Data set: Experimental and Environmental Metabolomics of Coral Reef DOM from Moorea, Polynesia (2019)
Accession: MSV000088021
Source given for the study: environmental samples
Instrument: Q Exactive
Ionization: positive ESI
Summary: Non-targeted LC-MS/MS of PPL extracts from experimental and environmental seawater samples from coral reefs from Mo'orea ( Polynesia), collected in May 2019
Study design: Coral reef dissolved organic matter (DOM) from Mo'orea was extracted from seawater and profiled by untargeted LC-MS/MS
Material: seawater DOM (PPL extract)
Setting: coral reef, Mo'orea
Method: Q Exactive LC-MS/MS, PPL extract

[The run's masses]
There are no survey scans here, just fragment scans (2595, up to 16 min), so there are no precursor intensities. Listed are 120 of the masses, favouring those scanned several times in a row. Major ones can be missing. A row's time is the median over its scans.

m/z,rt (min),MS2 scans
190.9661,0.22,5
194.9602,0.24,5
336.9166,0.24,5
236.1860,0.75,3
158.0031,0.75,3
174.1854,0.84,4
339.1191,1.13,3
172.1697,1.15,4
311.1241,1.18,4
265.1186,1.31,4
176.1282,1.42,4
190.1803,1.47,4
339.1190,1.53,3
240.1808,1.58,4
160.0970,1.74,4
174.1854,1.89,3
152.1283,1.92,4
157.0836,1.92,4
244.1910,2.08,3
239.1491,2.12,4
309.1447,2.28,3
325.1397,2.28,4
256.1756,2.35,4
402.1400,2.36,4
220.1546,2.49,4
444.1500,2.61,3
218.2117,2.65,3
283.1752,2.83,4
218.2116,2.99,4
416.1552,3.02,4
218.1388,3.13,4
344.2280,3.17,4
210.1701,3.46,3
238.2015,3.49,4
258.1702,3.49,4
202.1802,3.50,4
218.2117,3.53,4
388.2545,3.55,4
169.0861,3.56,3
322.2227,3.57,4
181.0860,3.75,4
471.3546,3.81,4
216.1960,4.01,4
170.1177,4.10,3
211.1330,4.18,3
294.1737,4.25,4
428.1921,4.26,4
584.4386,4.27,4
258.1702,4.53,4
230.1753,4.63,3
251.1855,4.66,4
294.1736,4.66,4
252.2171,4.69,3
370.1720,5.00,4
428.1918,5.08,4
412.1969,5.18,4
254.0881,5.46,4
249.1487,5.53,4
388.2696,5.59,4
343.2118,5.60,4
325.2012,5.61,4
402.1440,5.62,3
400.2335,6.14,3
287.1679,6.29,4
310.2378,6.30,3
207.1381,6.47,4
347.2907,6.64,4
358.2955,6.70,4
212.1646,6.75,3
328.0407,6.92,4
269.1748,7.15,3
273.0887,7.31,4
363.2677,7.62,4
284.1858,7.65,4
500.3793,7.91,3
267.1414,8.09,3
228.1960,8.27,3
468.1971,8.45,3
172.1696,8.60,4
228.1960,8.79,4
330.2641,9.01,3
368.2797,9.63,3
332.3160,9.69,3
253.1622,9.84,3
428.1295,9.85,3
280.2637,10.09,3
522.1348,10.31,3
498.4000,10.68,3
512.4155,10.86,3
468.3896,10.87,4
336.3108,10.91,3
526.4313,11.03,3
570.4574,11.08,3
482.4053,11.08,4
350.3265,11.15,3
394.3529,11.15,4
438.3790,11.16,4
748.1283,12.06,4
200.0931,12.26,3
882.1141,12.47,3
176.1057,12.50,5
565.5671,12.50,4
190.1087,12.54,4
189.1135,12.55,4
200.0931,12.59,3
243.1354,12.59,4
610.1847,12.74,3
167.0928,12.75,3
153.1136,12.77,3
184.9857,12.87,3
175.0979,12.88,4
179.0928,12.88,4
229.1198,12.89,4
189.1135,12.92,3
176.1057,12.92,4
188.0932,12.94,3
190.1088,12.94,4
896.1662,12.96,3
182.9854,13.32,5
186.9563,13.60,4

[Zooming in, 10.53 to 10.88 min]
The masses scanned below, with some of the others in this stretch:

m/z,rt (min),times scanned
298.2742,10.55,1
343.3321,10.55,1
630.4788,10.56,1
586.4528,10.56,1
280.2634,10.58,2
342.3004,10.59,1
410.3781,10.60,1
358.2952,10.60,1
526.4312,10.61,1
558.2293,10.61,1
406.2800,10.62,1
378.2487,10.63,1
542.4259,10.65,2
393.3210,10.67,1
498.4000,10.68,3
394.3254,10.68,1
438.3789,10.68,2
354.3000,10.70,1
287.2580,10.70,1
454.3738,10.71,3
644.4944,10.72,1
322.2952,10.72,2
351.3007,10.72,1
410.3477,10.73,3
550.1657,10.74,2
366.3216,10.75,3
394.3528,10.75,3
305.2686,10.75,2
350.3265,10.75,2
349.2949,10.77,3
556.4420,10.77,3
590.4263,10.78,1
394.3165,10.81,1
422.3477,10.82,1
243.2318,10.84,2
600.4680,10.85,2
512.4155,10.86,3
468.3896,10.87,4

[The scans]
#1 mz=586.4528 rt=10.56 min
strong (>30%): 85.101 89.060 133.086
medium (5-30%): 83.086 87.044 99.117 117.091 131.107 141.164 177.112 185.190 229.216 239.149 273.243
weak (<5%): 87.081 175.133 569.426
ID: Fragment formulas: 273.243 C16H33O3+, 229.216 C14H29O2+, 177.112 C8H17O4+, 133.086 C6H13O3+, 89.060 C4H9O2+, 85.101 C6H13+. [M+NH4]+ of C29H60O10; a weak lead is CCCCCCCCCCCOCCOCCOCCOCCOCCOCCOCCOCCOCCO or something close to it. (p = 0.51) Likely class: Organooxygen compounds.

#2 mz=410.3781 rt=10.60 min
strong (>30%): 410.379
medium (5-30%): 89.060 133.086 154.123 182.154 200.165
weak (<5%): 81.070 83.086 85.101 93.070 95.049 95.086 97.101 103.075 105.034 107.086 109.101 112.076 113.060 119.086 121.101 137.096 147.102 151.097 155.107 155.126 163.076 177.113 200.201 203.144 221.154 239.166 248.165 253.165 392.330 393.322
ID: Fragments with one fitting formula: 154.123 C9H16NO+, 133.086 C6H13O3+, 95.049 C6H7O+, 89.060 C4H9O2+, 85.101 C6H13+.

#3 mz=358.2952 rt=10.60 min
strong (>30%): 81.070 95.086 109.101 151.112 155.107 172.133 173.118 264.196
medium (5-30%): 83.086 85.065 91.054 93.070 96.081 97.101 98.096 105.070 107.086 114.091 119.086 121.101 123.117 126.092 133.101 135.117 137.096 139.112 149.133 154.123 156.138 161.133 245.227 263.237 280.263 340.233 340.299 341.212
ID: Best ion formula, uncertain: C20H40NO4+. This scan alone may not settle the call. (p = 0.74)

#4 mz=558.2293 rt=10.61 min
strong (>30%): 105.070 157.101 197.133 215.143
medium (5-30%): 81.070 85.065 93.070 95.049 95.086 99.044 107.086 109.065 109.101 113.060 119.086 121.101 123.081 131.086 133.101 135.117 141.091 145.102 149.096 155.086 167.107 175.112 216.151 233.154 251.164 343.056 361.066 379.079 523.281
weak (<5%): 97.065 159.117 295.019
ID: Fragments with one fitting formula: 157.101 C12H13+, 149.096 C10H13O+, 107.086 C8H11+, 105.070 C8H9+, 99.044 C5H7O2+. Tentative formulas, best first: C24H36N3O12+, score 0.21.

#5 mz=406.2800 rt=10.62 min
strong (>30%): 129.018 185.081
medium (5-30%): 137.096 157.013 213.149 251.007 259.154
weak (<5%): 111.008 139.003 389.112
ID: Assigned ions: 259.154 C13H23O5+, 185.081 C9H13O4+, 129.018 C5H5O4+. [M+NH4]+ of C20H36O7; a weak lead is CCCCCCOC(=O)C(O)(CC(=O)OCCCC)CC(=O)OCCCC or something close to it. (p = 0.53). Likely class: Carboxylic acids and derivatives.
Candidates for C20H36O7 [M+NH4]+, with the chance of each:
CCCCCCOC(=O)C(O)(CC(=O)OCCCC)CC(=O)OCCCC (25%)
CCCCCCOC(=O)CC(O)(CC(=O)OCCCC)C(=O)OCCCC (in silico) (10%)
other (65%)

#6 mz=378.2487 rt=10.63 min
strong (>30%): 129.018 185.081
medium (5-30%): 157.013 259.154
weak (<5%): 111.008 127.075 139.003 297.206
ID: Tentatively Tributyl citrate, CCCCOC(=O)CC(O)(CC(=O)OCCCC)C(=O)OCCCC (C18H32O7, [M+NH4]+). (p = 0.59). Likely class: Carboxylic acids and derivatives.
Candidates for C18H32O7 [M+NH4]+, with the chance of each:
Tributyl citrate, CCCCOC(=O)CC(O)(CC(=O)OCCCC)C(=O)OCCCC (59%)
tris(2-methylpropyl) 2-hydroxypropane-1,2,3-tricarboxylate, CC(C)COC(=O)CC(O)(CC(=O)OCC(C)C)C(=O)OCC(C)C (10%)
CCCCOC(=O)CC(O)(CC(=O)OCC(C)C)C(=O)OCC(C)C (4%)
other (27%)

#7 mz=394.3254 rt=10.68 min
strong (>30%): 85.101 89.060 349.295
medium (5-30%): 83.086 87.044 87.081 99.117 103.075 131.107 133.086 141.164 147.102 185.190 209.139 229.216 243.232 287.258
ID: Fragments with one fitting formula: 131.107 C7H15O2+, 103.075 C5H11O2+, 89.060 C4H9O2+, 87.081 C5H11O+, 85.101 C6H13+.

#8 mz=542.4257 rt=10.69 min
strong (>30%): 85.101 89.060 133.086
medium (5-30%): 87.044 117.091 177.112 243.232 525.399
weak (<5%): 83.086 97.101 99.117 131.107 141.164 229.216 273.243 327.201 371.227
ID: Peaks explained: 177.112 C8H17O4+, 133.086 C6H13O3+, 89.060 C4H9O2+, 85.101 C6H13+. [M+NH4]+ of C27H56O9; a weak lead is CCCCCCCCCCCOCCOCCOCCOCCOCCOCCOCCOCCO or something close to it. (p = 0.50) Likely class: Organooxygen compounds.

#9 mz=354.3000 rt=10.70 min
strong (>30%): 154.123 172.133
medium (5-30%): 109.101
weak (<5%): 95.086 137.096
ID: [M+H]+ of C21H39NO3; a weak lead is 2-[1-[(dodecanoylamino)methyl]cyclohexyl]acetic acid, CCCCCCCCCCCC(=O)NCC1(CC(=O)O)CCCCC1 or something close to it. (p = 0.50)

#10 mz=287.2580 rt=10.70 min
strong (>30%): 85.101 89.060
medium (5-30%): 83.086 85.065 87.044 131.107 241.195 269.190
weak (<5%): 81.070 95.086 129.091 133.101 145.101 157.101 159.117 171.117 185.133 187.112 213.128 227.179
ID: C17H35O3+; most likely C17H34O3 as [M+H]+. No structure assigned. (p = 0.86)

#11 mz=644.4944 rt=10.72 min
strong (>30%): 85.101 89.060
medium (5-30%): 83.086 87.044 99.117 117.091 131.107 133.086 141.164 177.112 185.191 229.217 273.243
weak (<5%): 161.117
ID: [M+NH4]+ of C32H66O11; a weak lead is CCCCCCCCCCCCOCCOCCOCCOCCOCCOCCOCCOCCOCCOCCO or something close to it. (p = 0.52) Likely class: Organooxygen compounds.

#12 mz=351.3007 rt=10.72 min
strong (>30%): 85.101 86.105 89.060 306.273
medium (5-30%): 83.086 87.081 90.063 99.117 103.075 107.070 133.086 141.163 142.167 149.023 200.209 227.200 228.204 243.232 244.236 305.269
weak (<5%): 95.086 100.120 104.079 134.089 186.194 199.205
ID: Fragments with one fitting formula: 103.075 C5H11O2+, 99.117 C7H15+, 89.060 C4H9O2+, 87.081 C5H11O+, 85.101 C6H13+.

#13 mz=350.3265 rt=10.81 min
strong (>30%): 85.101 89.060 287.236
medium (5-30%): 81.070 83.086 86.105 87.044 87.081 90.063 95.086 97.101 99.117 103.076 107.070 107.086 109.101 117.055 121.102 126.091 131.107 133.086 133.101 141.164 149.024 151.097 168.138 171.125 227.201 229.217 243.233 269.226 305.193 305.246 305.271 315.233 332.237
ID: C19H44NO4+; most likely C19H40O4 as [M+NH4]+. No structure assigned. (p = 0.88)

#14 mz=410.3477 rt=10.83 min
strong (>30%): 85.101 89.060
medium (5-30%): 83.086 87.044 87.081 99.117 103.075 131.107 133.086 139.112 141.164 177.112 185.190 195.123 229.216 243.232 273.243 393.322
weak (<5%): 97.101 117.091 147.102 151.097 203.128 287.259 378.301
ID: Losses from the precursor: NH3 to 393.322. Assigned ions: 393.322 C21H45O6+, 131.107 C7H15O2+, 85.101 C6H13+, 83.086 C6H11+. [M+NH4]+ of C21H44O6; a weak lead is 2-[2-[2-[2-(2-undecoxyethoxy)ethoxy]ethoxy]ethoxy]ethanol, CCCCCCCCCCCOCCOCCOCCOCCOCCO or something close to it. (p = 0.51) Likely class: Organooxygen compounds.

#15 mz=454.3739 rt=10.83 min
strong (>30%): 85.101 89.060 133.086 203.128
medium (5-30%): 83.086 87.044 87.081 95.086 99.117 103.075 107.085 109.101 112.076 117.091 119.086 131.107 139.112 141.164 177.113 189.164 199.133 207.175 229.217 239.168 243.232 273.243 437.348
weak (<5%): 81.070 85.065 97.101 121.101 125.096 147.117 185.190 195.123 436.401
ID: Losses from the precursor: NH3 to 437.348. [M+NH4]+ of C23H48O7; a weak lead is CCCCCCCCCCCOCCOCCOCCOCCOCCOCCO or something close to it. (p = 0.51) Likely class: Organooxygen compounds.

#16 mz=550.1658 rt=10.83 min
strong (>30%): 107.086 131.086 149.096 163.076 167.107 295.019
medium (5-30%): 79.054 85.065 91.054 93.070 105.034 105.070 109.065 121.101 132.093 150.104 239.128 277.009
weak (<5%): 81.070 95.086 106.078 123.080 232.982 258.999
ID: Fragments with one fitting formula: 167.107 C10H15O2+, 149.096 C10H13O+, 131.086 C10H11+, 121.101 C9H13+, 107.086 C8H11+.

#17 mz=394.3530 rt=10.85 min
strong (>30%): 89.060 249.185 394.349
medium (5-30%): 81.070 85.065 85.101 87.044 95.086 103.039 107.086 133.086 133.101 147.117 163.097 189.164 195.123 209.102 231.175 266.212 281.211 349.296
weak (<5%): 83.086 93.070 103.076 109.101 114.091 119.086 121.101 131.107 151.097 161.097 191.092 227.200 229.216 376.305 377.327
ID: Losses from the precursor: NH3 to 377.327, C2H7N to 349.296. Fragments with one fitting formula: 163.097 C7H15O4+, 133.086 C6H13O3+, 89.060 C4H9O2+, 87.044 C4H7O2+, 85.101 C6H13+.

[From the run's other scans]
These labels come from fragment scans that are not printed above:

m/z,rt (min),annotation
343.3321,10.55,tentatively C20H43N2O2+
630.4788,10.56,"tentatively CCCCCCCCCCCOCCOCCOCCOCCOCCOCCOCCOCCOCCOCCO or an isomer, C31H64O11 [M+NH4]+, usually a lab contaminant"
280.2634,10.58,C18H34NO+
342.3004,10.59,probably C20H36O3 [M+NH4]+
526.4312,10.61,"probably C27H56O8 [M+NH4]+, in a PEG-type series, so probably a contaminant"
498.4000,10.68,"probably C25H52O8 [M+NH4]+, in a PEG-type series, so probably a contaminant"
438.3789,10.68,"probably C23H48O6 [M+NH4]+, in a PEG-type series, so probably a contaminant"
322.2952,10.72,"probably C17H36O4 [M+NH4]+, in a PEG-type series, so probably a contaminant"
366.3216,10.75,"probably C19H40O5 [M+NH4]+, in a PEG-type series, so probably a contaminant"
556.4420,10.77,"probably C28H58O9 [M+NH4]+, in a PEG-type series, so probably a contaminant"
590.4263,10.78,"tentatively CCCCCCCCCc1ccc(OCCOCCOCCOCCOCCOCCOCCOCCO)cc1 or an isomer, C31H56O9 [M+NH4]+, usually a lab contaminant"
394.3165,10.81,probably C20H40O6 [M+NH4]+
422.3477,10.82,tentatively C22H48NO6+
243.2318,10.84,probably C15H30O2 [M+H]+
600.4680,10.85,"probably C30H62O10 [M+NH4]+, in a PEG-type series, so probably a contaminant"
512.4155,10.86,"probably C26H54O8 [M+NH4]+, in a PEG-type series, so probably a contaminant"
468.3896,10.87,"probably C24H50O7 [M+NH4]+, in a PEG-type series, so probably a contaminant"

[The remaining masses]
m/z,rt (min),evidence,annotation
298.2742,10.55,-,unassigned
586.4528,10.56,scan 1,"tentatively CCCCCCCCCCCOCCOCCOCCOCCOCCOCCOCCOCCOCCO or an isomer, C29H60O10 [M+NH4]+, usually a lab contaminant"
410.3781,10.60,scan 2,unassigned
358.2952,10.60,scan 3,tentatively C20H40NO4+
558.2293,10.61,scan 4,unassigned
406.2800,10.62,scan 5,"tentatively CCCCCCOC(=O)C(O)(CC(=O)OCCCC)CC(=O)OCCCC or an isomer, C20H36O7 [M+NH4]+, usually a lab contaminant"
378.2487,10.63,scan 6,"tentatively Tributyl citrate, C18H32O7 [M+NH4]+, usually a lab contaminant"
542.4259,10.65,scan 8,"tentatively CCCCCCCCCCCOCCOCCOCCOCCOCCOCCOCCOCCO or an isomer, C27H56O9 [M+NH4]+, usually a lab contaminant"
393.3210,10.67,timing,"probably [M+H]+ of the molecule that gives 410.3477 (C21H44O6), usually a lab contaminant"
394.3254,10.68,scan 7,unassigned
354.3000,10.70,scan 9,"tentatively 2-[1-[(dodecanoylamino)methyl]cyclohexyl]acetic acid or an isomer, C21H39NO3 [M+H]+"
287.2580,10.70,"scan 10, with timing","probably [M+H-H2O]+ of the molecule that gives 322.2952 (C17H36O4), in a PEG-type series, so probably a contaminant"
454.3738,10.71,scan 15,"tentatively CCCCCCCCCCCOCCOCCOCCOCCOCCOCCO or an isomer, C23H48O7 [M+NH4]+, usually a lab contaminant"
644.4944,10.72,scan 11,"tentatively CCCCCCCCCCCCOCCOCCOCCOCCOCCOCCOCCOCCOCCOCCO or an isomer, C32H66O11 [M+NH4]+, usually a lab contaminant"
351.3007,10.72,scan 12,unassigned
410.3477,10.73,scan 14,"tentatively 2-[2-[2-[2-(2-undecoxyethoxy)ethoxy]ethoxy]ethoxy]ethanol or an isomer, C21H44O6 [M+NH4]+, usually a lab contaminant"
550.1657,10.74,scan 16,unassigned
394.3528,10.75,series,"probably an ethoxylated polymer, one of a series 44.026 Da apart in neutral mass"
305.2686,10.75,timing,"probably [M+H]+ of the molecule that gives 322.2952 (C17H36O4), in a PEG-type series, so probably a contaminant"
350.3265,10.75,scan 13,"probably C19H40O4 [M+NH4]+, in a PEG-type series, so probably a contaminant"
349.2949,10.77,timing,"probably [M+H]+ of the molecule that gives 366.3216 (C19H40O5), in a PEG-type series, so probably a contaminant"

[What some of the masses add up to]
- At 10.72 min, 3 masses probably come from one molecule, C17H36O4, in a PEG-type series, so probably a contaminant: 322.2952 [M+NH4]+, 305.2686 [M+H]+ and 287.2580 [M+H-H2O]+.
- At 10.73 min, 2 masses probably come from one molecule, tentatively 2-[2-[2-[2-(2-undecoxyethoxy)ethoxy]ethoxy]ethoxy]ethanol or an isomer (C21H44O6), usually a lab contaminant: 410.3477 [M+NH4]+ and 393.3210 [M+H]+.
- At 10.75 min, 2 masses probably come from one molecule, C19H40O5, in a PEG-type series, so probably a contaminant: 366.3216 [M+NH4]+ and 349.2949 [M+H]+.